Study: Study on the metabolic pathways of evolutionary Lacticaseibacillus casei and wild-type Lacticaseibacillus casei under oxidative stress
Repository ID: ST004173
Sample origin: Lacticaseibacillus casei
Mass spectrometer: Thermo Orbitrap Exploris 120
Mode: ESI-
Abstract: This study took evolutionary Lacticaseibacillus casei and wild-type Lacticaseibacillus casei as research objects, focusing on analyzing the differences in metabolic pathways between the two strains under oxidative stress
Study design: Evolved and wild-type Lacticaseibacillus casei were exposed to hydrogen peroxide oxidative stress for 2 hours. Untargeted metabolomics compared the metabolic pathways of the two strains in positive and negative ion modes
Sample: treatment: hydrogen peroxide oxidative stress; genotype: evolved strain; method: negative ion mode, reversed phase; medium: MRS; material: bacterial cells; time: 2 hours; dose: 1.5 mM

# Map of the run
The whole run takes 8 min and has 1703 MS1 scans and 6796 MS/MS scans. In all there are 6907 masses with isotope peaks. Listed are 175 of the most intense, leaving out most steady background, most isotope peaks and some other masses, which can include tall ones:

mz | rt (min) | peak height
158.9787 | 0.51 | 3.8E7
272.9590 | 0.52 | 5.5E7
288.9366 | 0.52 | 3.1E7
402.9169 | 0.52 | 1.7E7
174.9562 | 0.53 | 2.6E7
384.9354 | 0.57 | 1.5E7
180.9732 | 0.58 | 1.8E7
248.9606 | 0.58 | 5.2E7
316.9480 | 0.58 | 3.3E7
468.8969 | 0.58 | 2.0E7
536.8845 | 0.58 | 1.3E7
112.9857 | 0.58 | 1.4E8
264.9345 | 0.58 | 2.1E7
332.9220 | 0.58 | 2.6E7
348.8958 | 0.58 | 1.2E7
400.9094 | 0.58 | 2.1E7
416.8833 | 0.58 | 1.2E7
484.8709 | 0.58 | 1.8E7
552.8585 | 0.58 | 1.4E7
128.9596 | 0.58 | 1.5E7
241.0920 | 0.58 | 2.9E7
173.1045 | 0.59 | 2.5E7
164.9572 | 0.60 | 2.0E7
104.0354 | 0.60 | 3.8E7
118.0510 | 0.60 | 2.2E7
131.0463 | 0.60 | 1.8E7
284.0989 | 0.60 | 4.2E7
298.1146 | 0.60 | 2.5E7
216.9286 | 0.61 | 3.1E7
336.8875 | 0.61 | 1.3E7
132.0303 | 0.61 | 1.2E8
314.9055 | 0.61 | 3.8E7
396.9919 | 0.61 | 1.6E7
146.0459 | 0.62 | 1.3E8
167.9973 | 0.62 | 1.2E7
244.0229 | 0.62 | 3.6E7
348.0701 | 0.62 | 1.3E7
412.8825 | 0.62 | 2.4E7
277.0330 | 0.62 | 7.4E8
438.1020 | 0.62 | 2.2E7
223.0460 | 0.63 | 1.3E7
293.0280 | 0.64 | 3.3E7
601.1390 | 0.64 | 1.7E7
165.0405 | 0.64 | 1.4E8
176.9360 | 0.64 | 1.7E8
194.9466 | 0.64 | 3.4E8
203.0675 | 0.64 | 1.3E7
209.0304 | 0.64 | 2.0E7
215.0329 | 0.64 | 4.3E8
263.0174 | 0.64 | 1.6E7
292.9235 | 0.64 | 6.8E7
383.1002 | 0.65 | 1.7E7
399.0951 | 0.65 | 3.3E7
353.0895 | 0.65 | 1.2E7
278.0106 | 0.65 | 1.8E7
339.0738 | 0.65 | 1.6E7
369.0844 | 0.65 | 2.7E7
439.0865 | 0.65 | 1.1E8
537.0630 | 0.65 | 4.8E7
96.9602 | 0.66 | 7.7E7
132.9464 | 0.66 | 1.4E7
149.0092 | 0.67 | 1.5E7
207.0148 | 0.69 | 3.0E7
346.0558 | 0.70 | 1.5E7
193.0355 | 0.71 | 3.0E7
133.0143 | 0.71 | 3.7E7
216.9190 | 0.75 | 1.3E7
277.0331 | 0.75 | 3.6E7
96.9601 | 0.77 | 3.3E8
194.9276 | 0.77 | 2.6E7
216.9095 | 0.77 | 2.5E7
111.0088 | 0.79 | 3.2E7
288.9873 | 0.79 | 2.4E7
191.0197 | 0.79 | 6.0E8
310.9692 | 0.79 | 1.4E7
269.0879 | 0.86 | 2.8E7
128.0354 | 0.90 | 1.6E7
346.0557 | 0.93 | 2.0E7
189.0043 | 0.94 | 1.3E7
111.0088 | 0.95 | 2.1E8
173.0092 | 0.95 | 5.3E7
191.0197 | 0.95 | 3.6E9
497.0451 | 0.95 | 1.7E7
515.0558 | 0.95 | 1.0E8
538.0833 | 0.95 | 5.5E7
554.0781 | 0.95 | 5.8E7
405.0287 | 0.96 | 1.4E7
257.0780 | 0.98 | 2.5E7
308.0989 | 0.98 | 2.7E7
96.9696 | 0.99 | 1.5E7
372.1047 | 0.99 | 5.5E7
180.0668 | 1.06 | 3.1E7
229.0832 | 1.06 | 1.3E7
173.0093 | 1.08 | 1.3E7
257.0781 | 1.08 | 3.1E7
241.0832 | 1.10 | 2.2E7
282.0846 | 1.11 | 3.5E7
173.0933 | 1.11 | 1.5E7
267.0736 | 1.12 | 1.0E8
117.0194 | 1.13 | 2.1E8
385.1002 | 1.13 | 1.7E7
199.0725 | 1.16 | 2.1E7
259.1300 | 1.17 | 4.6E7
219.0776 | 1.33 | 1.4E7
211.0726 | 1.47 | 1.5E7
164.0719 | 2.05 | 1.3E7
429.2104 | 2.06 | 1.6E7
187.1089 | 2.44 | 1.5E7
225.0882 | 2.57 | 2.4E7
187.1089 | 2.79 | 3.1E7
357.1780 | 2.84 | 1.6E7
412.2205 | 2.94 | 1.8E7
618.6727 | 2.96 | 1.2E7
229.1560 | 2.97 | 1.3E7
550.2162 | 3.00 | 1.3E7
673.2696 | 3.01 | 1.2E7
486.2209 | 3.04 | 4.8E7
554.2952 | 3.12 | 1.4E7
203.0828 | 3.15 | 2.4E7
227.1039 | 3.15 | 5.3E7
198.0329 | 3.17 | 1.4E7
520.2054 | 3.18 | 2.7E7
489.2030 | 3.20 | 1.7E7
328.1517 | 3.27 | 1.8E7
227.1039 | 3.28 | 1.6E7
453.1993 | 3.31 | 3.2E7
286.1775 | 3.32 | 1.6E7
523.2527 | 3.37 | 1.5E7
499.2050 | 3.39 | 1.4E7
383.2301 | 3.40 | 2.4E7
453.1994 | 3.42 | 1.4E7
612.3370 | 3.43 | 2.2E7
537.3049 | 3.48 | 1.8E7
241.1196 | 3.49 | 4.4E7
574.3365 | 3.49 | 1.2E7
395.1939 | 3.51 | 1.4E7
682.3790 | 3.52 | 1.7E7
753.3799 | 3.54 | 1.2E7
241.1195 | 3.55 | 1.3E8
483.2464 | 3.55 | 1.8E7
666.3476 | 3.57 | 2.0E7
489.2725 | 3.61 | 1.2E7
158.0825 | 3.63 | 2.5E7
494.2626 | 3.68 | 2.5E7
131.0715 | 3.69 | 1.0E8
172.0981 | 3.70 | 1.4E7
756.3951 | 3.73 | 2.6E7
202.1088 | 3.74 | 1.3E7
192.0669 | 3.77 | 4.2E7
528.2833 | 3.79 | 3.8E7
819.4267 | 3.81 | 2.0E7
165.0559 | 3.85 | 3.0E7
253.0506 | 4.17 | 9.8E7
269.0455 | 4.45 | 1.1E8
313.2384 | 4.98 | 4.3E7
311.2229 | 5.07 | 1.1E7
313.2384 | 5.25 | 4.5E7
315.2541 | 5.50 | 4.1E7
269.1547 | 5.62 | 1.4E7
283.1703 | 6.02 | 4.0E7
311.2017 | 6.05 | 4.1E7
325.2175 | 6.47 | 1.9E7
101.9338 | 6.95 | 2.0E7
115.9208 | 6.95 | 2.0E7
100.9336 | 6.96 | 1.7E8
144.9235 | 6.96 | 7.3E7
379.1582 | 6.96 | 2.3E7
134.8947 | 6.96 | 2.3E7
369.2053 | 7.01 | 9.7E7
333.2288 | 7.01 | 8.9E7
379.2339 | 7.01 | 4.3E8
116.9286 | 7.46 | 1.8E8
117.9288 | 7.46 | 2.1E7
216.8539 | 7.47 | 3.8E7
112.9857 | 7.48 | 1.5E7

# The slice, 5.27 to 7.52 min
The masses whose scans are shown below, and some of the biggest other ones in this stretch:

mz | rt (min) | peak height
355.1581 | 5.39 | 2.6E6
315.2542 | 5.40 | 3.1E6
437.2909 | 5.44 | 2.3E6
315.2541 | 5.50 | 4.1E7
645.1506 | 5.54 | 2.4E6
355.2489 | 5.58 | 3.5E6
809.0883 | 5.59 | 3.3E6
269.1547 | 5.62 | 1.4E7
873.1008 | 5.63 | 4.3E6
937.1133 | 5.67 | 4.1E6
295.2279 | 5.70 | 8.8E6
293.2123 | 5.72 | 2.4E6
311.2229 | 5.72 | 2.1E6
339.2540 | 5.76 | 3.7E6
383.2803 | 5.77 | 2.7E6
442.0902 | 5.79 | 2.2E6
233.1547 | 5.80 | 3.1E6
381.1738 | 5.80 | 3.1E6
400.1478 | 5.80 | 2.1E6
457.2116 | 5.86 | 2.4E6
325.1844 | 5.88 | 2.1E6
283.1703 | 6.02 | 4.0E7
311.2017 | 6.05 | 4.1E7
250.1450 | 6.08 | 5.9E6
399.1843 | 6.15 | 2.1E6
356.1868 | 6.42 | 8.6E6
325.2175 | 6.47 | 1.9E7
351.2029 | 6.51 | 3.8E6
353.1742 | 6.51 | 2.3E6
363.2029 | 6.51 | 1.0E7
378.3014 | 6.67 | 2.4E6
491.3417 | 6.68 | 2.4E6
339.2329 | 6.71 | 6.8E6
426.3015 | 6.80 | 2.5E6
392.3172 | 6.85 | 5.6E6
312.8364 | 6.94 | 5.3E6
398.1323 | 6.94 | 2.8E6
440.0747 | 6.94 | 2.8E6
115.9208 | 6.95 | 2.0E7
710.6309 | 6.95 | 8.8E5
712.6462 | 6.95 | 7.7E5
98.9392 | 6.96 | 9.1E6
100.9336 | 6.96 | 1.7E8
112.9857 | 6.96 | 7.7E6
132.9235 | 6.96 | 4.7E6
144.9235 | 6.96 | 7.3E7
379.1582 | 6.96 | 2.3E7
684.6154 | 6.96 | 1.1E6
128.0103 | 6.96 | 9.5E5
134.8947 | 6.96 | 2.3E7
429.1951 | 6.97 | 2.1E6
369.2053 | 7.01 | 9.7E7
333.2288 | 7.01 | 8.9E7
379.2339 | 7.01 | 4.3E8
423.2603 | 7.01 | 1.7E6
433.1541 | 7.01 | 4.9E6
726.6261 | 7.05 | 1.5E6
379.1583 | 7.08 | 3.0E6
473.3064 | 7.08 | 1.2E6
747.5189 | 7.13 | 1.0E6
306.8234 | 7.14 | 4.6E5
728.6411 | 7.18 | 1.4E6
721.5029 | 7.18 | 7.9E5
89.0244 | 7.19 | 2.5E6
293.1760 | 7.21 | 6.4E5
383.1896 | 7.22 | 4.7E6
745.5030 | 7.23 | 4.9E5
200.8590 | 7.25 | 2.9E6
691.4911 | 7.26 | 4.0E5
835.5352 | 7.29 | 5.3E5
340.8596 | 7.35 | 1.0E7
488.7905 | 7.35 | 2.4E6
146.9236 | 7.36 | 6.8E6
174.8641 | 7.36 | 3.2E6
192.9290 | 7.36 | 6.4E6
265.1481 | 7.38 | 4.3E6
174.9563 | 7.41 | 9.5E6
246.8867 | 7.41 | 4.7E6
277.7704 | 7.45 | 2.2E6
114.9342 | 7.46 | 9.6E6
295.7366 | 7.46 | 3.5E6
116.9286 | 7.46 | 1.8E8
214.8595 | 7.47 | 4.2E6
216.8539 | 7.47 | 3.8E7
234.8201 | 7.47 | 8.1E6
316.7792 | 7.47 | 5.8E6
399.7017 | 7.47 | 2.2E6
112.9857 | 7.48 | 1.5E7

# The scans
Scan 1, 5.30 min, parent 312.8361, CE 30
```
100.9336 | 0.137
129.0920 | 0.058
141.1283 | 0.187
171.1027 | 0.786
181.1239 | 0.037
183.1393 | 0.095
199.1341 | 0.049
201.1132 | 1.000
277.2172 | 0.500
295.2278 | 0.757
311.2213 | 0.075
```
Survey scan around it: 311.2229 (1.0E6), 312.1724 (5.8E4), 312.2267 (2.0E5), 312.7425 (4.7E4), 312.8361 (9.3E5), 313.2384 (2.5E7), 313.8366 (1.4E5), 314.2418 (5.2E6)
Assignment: Likely inorganic or metal-containing ion. This scan alone may not settle the call. The spectrum may be mixed.

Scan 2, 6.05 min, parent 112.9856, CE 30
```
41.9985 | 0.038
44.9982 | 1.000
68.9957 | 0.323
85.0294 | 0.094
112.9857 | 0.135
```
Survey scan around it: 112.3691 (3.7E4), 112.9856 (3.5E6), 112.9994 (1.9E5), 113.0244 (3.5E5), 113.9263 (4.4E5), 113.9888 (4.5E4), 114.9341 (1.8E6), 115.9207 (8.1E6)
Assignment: Composition C2F3O2-; not identified further. Some main peaks are unassigned, so the spectrum may be mixed.

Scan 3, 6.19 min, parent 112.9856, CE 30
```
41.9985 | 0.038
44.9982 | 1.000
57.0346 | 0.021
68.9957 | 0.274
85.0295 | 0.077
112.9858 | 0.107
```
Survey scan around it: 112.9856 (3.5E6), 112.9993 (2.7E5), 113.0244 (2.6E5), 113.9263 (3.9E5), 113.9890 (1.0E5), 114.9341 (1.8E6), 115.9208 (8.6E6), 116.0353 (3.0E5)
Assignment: Composition C2F3O2-; not identified further. Some main peaks are unassigned, so the spectrum may be mixed.

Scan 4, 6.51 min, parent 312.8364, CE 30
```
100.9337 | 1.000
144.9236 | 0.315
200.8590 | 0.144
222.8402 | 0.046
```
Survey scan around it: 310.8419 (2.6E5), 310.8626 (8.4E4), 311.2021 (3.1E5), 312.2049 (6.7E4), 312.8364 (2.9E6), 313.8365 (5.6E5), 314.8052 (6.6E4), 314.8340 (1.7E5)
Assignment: Likely inorganic or metal-containing ion.

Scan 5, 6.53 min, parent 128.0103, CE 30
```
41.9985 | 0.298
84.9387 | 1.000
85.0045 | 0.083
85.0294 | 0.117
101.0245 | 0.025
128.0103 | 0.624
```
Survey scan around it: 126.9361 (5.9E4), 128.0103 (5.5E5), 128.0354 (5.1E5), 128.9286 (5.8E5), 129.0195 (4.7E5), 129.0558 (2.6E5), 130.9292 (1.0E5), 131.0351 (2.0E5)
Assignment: Composition C3H2N3O3-; not identified further. This scan alone may not settle the call.

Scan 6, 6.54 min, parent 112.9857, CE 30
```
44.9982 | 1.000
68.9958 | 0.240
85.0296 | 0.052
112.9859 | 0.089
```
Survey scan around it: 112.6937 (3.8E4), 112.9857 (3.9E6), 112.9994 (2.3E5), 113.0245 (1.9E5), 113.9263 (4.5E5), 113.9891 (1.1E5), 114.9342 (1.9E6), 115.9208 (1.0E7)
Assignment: Composition C2F3O2-; not identified further. Some main peaks are unassigned, so the spectrum may be mixed.

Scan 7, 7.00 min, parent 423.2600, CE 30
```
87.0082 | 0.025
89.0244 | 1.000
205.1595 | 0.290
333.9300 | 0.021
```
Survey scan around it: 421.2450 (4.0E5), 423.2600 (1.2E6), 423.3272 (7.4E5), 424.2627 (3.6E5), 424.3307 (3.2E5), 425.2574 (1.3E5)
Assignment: Level 4: C20H39O9-.
Assigned peaks:
89.0244: C3H5O3-
205.1595: C14H21O-

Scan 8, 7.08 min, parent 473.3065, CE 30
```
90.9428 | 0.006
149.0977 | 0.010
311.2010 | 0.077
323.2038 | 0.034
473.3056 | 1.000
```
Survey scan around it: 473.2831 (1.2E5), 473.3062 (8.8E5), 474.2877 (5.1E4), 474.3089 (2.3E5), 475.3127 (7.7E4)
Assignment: Ion C32H41O3-, likely [M-H]- of C32H42O3; structure open.
Candidates for C32H42O3 [M-H]-, with the chance of each:
CC(C)(C)c1ccc(O)c(Cc2cc(C(C)(C)C)cc(Cc3cc(C(C)(C)C)ccc3O)c2O)c1 (0.49)
CC(C)(C)c1ccc(Cc2cc(C(C)(C)C)cc(Cc3ccc(C(C)(C)C)cc3O)c2O)c(O)c1 (0.09)
something else (0.42)
Assigned peaks:
149.0977: C10H13O-
311.2010: C21H27O2-
473.3056: precursor

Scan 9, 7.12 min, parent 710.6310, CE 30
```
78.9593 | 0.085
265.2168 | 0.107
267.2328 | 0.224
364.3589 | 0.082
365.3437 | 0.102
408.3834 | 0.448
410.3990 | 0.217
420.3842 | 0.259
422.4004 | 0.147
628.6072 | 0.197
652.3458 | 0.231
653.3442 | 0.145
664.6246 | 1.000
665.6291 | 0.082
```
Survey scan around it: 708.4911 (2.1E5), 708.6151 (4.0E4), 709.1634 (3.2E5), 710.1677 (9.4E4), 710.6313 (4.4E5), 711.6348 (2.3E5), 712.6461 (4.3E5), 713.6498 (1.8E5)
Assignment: Composition C43H84NO6-; not identified further.
Assigned peaks:
265.2168: C17H29O2-
267.2328: C17H31O2-
364.3589: C24H46NO-
365.3437: C24H45O2-
420.3842: C27H50NO2-
422.4004: C27H52NO2-
664.6246: C42H82NO4-

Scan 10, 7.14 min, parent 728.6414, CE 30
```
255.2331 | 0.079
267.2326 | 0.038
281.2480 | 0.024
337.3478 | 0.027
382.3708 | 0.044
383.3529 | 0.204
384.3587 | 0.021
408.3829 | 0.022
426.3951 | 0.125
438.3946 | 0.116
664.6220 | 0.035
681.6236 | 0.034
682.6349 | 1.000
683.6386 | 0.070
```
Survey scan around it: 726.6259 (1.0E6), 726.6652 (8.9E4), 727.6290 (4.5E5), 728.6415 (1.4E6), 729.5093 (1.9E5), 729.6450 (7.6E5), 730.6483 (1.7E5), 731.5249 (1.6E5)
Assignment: Composition C43H86NO7-; not identified further. Class: Sphingolipids.
Assigned peaks:
255.2331: C16H31O2-
383.3529: C24H47O3-
426.3951: C26H52NO3-
438.3946: C27H52NO3-
682.6349: C42H84NO5-

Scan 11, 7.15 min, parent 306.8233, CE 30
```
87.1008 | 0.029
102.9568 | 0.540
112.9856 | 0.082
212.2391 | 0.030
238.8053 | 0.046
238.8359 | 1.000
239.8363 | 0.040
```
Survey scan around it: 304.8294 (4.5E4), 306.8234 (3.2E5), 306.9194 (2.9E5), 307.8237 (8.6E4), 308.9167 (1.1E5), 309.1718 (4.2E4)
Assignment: Likely inorganic or metal-containing ion.

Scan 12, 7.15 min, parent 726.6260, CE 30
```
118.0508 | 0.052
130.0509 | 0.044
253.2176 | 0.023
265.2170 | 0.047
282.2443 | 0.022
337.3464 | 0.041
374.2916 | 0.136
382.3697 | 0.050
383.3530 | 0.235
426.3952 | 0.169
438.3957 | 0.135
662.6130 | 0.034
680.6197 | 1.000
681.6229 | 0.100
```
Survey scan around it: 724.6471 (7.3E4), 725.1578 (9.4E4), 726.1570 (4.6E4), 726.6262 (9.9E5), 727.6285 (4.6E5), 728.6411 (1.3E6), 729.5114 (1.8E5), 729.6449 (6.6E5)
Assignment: Composition C43H84NO7-; not identified further.
Assigned peaks:
118.0508: C4H8NO3-
130.0509: C5H8NO3-
265.2170: C17H29O2-
374.2916: C20H40NO5-
382.3697: C24H48NO2-
383.3530: C24H47O3-
426.3952: C26H52NO3-
438.3957: C27H52NO3-
680.6197: C42H82NO5-

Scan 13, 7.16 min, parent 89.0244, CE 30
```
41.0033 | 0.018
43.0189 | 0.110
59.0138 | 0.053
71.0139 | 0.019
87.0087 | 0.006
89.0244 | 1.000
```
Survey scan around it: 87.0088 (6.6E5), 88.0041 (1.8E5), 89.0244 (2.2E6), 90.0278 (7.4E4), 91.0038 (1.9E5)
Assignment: Composition C3H5O3-; not identified further.
Assigned peaks:
41.0033: C2HO-
43.0189: C2H3O-
59.0138: C2H3O2-
71.0139: C3H3O2-
89.0244: precursor

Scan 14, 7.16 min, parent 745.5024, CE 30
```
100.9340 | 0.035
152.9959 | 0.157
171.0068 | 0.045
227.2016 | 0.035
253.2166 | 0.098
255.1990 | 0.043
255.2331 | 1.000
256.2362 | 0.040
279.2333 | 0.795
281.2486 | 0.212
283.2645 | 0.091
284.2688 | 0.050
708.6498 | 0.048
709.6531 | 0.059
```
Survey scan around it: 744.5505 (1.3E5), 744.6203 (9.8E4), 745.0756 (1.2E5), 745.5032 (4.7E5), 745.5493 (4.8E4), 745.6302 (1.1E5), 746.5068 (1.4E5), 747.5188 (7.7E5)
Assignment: [M-H]- of PG 16:0_18:2, C40H75O10P (rule-based lipid annotation).
Assigned peaks:
152.9959: C3H6O5P-
171.0068: C3H8O6P-
253.2166: C16H29O2-
255.2331: C16H31O2-
279.2333: C18H31O2-
281.2486: C18H33O2-
283.2645: C18H35O2-

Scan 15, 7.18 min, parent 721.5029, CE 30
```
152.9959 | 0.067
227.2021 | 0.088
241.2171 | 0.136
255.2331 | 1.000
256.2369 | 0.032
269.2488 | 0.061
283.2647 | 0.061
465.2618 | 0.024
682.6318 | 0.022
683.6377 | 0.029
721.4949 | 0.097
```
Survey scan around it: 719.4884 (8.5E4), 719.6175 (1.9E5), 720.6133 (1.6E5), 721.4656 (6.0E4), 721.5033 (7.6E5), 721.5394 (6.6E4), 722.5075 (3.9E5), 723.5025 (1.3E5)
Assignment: [M-H]- of PG 16:0_16:0, C38H75O10P (rule-based lipid annotation).
Assigned peaks:
152.9959: C3H6O5P-
227.2021: C14H27O2-
241.2171: C15H29O2-
255.2331: C16H31O2-
269.2488: C17H33O2-
283.2647: C18H35O2-
721.4949: precursor

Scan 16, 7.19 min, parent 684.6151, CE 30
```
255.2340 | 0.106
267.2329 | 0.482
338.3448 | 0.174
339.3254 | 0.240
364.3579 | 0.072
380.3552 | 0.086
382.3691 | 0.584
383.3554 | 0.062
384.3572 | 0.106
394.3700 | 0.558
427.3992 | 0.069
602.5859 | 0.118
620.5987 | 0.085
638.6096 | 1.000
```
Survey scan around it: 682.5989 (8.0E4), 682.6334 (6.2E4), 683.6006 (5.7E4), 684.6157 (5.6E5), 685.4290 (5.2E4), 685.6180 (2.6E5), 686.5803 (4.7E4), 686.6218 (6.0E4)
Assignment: Composition C41H82NO6-; not identified further.
Assigned peaks:
255.2340: C16H31O2-
267.2329: C17H31O2-
364.3579: C24H46NO-
382.3691: C24H48NO2-
394.3700: C25H48NO2-
620.5987: C40H78NO3-
638.6096: C40H80NO4-

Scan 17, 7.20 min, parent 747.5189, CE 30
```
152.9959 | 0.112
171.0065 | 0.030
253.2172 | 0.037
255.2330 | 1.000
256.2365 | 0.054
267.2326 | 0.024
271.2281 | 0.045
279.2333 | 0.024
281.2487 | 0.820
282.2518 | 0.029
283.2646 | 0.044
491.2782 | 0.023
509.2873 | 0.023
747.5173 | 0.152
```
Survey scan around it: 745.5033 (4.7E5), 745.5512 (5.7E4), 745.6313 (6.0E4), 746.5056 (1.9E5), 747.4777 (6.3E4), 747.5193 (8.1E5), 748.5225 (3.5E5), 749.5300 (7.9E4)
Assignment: Lipid: PG 16:0_18:1 (C40H77O10P, [M-H]-).
Assigned peaks:
152.9959: C3H6O5P-
255.2330: C16H31O2-
271.2281: C16H31O3-
281.2487: C18H33O2-
283.2646: C18H35O2-
747.5173: precursor

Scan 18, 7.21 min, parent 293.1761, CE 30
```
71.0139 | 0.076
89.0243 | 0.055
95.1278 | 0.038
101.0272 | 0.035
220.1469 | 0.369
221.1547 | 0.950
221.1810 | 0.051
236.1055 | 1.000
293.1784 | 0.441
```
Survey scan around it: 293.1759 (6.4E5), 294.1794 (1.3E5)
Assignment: Composition C17H25O4-; not identified further.
Assigned peaks:
71.0139: C3H3O2-
89.0243: C3H5O3-
220.1469: C14H20O2-•
221.1547: C14H21O2-
236.1055: C13H16O4-•
293.1784: precursor

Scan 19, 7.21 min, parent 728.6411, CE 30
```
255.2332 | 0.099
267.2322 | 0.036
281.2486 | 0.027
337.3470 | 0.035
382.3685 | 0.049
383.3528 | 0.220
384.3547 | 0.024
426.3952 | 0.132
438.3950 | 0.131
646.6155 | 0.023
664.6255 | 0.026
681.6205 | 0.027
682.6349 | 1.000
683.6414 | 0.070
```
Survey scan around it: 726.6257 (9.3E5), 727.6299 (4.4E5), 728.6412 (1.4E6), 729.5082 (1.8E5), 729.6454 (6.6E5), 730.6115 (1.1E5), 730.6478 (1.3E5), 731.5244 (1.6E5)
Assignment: Composition C43H86NO7-; not identified further. Class: Sphingolipids.
Assigned peaks:
255.2332: C16H31O2-
382.3685: C24H48NO2-
383.3528: C24H47O3-
426.3952: C26H52NO3-
438.3950: C27H52NO3-
682.6349: C42H84NO5-

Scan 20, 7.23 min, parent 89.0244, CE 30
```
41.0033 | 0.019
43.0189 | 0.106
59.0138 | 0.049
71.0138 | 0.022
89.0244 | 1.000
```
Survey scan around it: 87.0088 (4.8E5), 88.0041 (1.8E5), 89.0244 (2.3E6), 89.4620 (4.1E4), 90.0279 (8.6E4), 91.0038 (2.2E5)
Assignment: Composition C3H5O3-; not identified further. May be an in-source fragment.
Assigned peaks:
41.0033: C2HO-
43.0189: C2H3O-
59.0138: C2H3O2-
71.0138: C3H3O2-
89.0244: precursor

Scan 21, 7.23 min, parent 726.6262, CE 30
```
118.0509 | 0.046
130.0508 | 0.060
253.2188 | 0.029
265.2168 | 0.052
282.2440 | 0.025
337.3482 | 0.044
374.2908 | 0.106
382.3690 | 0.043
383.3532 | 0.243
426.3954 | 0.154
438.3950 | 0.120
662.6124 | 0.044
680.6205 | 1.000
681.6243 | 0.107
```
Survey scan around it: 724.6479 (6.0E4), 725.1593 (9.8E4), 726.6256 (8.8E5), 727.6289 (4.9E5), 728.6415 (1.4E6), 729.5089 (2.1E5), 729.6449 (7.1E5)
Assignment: Composition C43H84NO7-; not identified further.
Assigned peaks:
118.0509: C4H8NO3-
130.0508: C5H8NO3-
265.2168: C17H29O2-
337.3482: C23H45O-
374.2908: C20H40NO5-
382.3690: C24H48NO2-
383.3532: C24H47O3-
426.3954: C26H52NO3-
438.3950: C27H52NO3-
680.6205: C42H82NO5-

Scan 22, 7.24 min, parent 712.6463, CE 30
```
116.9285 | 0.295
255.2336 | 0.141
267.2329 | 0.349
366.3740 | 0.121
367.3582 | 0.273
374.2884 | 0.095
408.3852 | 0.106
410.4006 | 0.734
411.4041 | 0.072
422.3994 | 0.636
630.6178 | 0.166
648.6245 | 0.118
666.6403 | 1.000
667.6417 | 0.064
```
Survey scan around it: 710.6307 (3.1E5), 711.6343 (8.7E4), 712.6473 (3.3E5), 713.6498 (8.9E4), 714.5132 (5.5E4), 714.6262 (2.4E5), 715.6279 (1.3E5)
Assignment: Composition C43H86NO6-; not identified further.
Assigned peaks:
255.2336: C16H31O2-
267.2329: C17H31O2-
366.3740: C24H48NO-
367.3582: C24H47O2-
408.3852: C26H50NO2-
410.4006: C26H52NO2-
422.3994: C27H52NO2-
630.6178: C42H80NO2-
666.6403: C42H84NO4-

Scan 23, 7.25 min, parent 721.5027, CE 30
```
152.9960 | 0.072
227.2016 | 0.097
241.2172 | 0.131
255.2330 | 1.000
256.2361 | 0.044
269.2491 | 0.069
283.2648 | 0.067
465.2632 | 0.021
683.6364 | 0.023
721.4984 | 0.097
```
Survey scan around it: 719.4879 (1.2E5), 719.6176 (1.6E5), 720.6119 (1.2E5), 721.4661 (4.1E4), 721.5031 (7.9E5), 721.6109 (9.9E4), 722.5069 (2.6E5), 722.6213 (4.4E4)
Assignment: Fragments are those of a phosphatidylglycerol (or its isomer BMP). Mass fits PG 16:0_16:0, C38H75O10P, as [M-H]-.
Assigned peaks:
152.9960: C3H6O5P-
227.2016: C14H27O2-
241.2172: C15H29O2-
255.2330: C16H31O2-
269.2491: C17H33O2-
283.2648: C18H35O2-
721.4984: precursor

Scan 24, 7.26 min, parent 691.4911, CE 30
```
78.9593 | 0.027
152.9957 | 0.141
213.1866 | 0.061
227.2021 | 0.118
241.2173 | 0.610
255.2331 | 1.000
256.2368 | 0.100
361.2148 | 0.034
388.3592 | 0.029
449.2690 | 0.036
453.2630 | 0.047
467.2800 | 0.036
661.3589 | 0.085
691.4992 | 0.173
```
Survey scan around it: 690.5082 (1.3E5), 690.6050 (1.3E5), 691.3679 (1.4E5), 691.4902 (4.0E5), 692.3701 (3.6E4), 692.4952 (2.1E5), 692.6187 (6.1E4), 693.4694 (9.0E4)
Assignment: Level 3: related to PG O-30:1, with +CH2 (+14.0157 Da). That gives C37H73O9P ([M-H]-). The scaffold is a hypothesis.
Assigned peaks:
78.9593: O3P-
152.9957: C3H6O5P-
213.1866: C13H25O2-
227.2021: C14H27O2-
241.2173: C15H29O2-
255.2331: C16H31O2-
361.2148: C18H34O5P-
691.4992: precursor

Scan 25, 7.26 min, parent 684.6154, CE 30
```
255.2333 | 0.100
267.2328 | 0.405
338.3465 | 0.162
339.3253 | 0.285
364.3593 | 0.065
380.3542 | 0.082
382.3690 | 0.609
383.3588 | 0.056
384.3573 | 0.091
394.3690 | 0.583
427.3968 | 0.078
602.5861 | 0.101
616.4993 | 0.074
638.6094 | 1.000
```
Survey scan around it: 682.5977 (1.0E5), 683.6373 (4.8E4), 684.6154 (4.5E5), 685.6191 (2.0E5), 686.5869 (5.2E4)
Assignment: Composition C41H82NO6-; not identified further. Class: Sphingolipids.
Assigned peaks:
255.2333: C16H31O2-
267.2328: C17H31O2-
364.3593: C24H46NO-
380.3542: C24H46NO2-
382.3690: C24H48NO2-
394.3690: C25H48NO2-
638.6094: C40H80NO4-

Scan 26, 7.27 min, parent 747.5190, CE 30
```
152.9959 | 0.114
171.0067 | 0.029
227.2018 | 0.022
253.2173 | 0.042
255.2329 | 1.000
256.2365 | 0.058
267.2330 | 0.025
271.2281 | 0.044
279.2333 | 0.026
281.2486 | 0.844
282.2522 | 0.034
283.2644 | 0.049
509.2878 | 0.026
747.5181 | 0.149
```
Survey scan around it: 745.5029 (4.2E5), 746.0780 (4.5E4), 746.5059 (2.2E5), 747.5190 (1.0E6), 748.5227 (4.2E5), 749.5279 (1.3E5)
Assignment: Level 3: PG 16:0_18:1 | C40H77O10P | [M-H]-.
Assigned peaks:
152.9959: C3H6O5P-
253.2173: C16H29O2-
255.2329: C16H31O2-
271.2281: C16H31O3-
281.2486: C18H33O2-
283.2644: C18H35O2-
747.5181: precursor

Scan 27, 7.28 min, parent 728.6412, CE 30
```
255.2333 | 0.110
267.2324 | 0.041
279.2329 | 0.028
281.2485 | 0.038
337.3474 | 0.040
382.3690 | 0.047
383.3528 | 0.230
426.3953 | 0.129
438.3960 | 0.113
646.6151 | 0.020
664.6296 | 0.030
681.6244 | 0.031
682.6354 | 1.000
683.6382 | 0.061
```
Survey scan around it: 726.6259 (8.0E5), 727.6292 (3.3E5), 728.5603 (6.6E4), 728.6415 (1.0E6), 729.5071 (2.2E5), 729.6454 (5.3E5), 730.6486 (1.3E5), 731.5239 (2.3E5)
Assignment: Composition C43H86NO7-; not identified further. Class: Sphingolipids.
Assigned peaks:
255.2333: C16H31O2-
267.2324: C17H31O2-
337.3474: C23H45O-
382.3690: C24H48NO2-
383.3528: C24H47O3-
426.3953: C26H52NO3-
438.3960: C27H52NO3-
682.6354: C42H84NO5-

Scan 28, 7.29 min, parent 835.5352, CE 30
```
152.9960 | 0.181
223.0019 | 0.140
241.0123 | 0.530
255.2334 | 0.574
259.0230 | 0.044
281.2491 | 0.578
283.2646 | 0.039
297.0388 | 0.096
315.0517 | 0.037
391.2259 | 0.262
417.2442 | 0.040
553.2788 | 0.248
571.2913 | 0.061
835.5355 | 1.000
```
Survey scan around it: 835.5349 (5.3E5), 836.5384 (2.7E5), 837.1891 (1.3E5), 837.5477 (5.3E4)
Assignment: Fragments are those of a phosphatidylinositol. Mass fits PI 16:0_18:1, C43H81O13P, as [M-H]-.
Assigned peaks:
152.9960: C3H6O5P-
223.0019: C6H8O7P-
241.0123: C6H10O8P-
255.2334: C16H31O2-
259.0230: C6H12O9P-
281.2491: C18H33O2-
283.2646: C18H35O2-
297.0388: C9H14O9P-
315.0517: C16H11O7-
391.2259: C19H36O6P-
417.2442: C28H33O3-
553.2788: C25H46O11P-
835.5355: precursor

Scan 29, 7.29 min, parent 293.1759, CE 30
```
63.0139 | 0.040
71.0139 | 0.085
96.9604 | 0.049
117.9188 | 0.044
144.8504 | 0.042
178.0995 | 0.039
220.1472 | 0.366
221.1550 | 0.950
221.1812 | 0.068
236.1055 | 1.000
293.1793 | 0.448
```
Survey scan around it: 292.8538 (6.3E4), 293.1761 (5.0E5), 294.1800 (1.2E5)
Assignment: Ion C17H25O4-, likely [M-H]- of C17H26O4; structure open.
Candidates for C17H26O4 [M-H]-, with the chance of each:
CC(C)(C)C1=CC(O)(CCC(=O)O)C=C(C(C)(C)C)C1=O (0.32)
CCOC(=O)C1=CC(O)(C(C)(C)C)C(=O)C(C(C)(C)C)=C1 (0.04)
(3,5-ditert-butyl-4-hydroxyphenyl) 3-hydroxypropanoate, CC(C)(C)c1cc(OC(=O)CCO)cc(C(C)(C)C)c1O (0.04)
something else (0.60)
Assigned peaks:
71.0139: C3H3O2-
220.1472: C14H20O2-•
221.1550: C14H21O2-
236.1055: C13H16O4-•
293.1793: precursor

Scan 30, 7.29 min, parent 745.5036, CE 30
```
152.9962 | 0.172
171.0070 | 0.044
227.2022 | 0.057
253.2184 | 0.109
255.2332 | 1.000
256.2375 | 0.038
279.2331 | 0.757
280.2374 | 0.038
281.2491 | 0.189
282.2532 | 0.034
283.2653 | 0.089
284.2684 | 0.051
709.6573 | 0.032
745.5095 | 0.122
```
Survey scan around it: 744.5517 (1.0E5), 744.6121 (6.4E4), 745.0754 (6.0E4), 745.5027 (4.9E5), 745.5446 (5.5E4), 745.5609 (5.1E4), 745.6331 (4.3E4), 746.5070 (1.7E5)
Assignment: [M-H]- of PG 16:0_18:2, C40H75O10P (rule-based lipid annotation).
Assigned peaks:
152.9962: C3H6O5P-
171.0070: C3H8O6P-
227.2022: C14H27O2-
255.2332: C16H31O2-
279.2331: C18H31O2-
281.2491: C18H33O2-
283.2653: C18H35O2-
745.5095: precursor

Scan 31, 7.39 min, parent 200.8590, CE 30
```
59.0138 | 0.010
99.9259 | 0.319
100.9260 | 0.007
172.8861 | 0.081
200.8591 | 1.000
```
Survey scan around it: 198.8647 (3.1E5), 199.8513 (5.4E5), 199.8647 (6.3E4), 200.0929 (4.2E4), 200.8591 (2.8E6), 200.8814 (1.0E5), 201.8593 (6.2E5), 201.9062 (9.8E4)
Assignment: Likely inorganic or metal-containing ion.

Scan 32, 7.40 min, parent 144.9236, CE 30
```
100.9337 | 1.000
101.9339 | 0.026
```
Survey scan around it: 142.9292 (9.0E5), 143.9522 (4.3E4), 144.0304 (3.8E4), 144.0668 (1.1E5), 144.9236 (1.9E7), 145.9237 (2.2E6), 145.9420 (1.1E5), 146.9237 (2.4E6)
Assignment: Likely inorganic or metal-containing ion. This scan alone may not settle the call.

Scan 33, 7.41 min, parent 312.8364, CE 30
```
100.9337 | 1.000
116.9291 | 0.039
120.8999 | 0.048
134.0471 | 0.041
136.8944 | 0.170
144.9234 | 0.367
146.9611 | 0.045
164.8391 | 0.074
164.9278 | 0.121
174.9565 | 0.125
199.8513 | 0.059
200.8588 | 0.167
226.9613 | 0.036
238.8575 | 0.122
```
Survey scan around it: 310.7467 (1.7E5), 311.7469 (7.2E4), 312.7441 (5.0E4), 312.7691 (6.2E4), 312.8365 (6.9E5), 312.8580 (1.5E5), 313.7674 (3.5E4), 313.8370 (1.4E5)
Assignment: Likely inorganic or metal-containing ion.

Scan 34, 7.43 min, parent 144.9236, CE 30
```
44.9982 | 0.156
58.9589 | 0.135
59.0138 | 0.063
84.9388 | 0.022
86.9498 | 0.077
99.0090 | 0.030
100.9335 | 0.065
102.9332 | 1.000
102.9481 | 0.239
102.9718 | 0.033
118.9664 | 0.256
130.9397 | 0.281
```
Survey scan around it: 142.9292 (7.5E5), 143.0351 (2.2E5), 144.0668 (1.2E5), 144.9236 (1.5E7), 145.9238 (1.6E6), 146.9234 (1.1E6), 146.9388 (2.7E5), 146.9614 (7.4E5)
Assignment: Likely inorganic or metal-containing ion.

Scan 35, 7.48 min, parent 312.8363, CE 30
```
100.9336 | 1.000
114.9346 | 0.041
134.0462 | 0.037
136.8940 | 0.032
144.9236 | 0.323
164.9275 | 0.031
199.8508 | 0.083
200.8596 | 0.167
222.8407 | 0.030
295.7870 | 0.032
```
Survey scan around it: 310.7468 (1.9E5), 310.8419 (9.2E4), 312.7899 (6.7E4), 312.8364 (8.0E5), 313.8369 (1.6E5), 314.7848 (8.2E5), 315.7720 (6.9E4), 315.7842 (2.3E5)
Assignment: Likely inorganic or metal-containing ion.

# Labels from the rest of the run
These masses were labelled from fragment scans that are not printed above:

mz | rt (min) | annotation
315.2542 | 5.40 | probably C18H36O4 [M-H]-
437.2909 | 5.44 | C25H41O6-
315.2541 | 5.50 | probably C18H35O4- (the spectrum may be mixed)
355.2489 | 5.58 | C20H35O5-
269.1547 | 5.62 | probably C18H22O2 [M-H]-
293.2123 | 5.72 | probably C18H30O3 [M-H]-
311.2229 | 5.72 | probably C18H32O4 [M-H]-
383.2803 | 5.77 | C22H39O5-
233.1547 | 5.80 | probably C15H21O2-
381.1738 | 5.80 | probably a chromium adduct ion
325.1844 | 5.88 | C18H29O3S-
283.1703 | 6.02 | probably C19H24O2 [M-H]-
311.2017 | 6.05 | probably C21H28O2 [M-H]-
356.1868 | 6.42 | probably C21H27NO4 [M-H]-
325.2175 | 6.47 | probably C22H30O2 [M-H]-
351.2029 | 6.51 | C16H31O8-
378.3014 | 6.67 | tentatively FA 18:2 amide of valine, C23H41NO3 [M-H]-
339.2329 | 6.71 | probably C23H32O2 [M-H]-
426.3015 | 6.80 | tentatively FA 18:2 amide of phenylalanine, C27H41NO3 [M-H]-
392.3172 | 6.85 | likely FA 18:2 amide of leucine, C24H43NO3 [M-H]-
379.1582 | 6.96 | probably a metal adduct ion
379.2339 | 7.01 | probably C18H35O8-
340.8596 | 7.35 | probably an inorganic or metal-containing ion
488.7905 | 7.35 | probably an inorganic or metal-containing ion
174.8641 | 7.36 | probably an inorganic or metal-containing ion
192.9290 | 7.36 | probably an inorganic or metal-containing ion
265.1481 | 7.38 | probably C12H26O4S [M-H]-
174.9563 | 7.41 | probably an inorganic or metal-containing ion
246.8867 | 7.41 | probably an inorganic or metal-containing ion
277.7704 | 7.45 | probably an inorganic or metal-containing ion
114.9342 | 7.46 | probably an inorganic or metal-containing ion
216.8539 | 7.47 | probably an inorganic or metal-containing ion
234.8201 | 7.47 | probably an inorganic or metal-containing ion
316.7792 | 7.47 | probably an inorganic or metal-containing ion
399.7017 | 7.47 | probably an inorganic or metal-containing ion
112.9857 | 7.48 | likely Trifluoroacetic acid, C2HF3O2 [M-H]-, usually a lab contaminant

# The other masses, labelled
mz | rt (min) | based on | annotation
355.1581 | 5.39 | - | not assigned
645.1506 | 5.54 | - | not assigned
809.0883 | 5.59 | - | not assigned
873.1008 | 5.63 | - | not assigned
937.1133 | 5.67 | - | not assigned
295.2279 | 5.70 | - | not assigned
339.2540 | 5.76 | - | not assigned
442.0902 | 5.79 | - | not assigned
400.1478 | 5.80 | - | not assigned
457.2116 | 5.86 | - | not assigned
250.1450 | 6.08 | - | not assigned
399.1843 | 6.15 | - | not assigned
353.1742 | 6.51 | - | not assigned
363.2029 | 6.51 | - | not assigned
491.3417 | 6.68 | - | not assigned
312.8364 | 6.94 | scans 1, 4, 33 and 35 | probably an inorganic or metal-containing ion
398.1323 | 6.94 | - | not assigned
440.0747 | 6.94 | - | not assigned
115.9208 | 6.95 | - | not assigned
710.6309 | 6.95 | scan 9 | C43H84NO6-
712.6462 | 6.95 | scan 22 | C43H86NO6-
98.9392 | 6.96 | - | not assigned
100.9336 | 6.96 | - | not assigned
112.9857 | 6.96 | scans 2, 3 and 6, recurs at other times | probably C2F3O2- (the spectrum may be mixed) (perhaps background, or a peak's tail)
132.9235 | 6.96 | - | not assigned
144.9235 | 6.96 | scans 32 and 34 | probably an inorganic or metal-containing ion
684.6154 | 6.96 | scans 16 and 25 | C41H82NO6-
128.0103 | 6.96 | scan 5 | probably C3H2N3O3-
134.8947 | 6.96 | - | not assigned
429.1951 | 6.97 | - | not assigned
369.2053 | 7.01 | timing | probably [M+Cl]- of the molecule that gives 379.2339 (C17H34O6)
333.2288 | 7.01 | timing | probably [M-H]- of the molecule that gives 379.2339 (C17H34O6)
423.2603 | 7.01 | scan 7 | C20H39O9-
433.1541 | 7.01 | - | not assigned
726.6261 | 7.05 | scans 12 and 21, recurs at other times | C43H84NO7- (perhaps background, or a peak's tail)
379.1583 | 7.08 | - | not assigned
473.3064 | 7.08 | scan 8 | probably C32H42O3 [M-H]-
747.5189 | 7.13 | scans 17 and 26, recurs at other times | PG 16:0_18:1 or its isomer BMP, C40H77O10P [M-H]- (perhaps background, or a peak's tail)
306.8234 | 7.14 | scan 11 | probably an inorganic or metal-containing ion
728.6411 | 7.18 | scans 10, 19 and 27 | C43H86NO7-
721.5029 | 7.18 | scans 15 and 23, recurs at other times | PG 16:0_16:0 or its isomer BMP, C38H75O10P [M-H]- (perhaps background, or a peak's tail)
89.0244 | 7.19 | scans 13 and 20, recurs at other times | C3H5O3- (perhaps background, or a peak's tail)
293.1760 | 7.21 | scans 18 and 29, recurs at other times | probably C17H26O4 [M-H]- (perhaps background, or a peak's tail)
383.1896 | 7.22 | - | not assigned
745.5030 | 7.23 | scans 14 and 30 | PG 16:0_18:2 or its isomer BMP, C40H75O10P [M-H]-
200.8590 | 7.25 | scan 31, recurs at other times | probably an inorganic or metal-containing ion (perhaps background, or a peak's tail)
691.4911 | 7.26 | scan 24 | probably C37H73O9P [M-H]-
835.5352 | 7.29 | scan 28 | PI 16:0_18:1, C43H81O13P [M-H]-
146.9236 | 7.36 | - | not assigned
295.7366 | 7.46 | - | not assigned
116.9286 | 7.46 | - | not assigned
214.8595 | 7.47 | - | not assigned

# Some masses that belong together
- At 7.01 min, 3 masses probably come from one molecule, C17H34O6: 379.2339 [M+HCOO]-, 333.2288 [M-H]- and 369.2053 [M+Cl]-.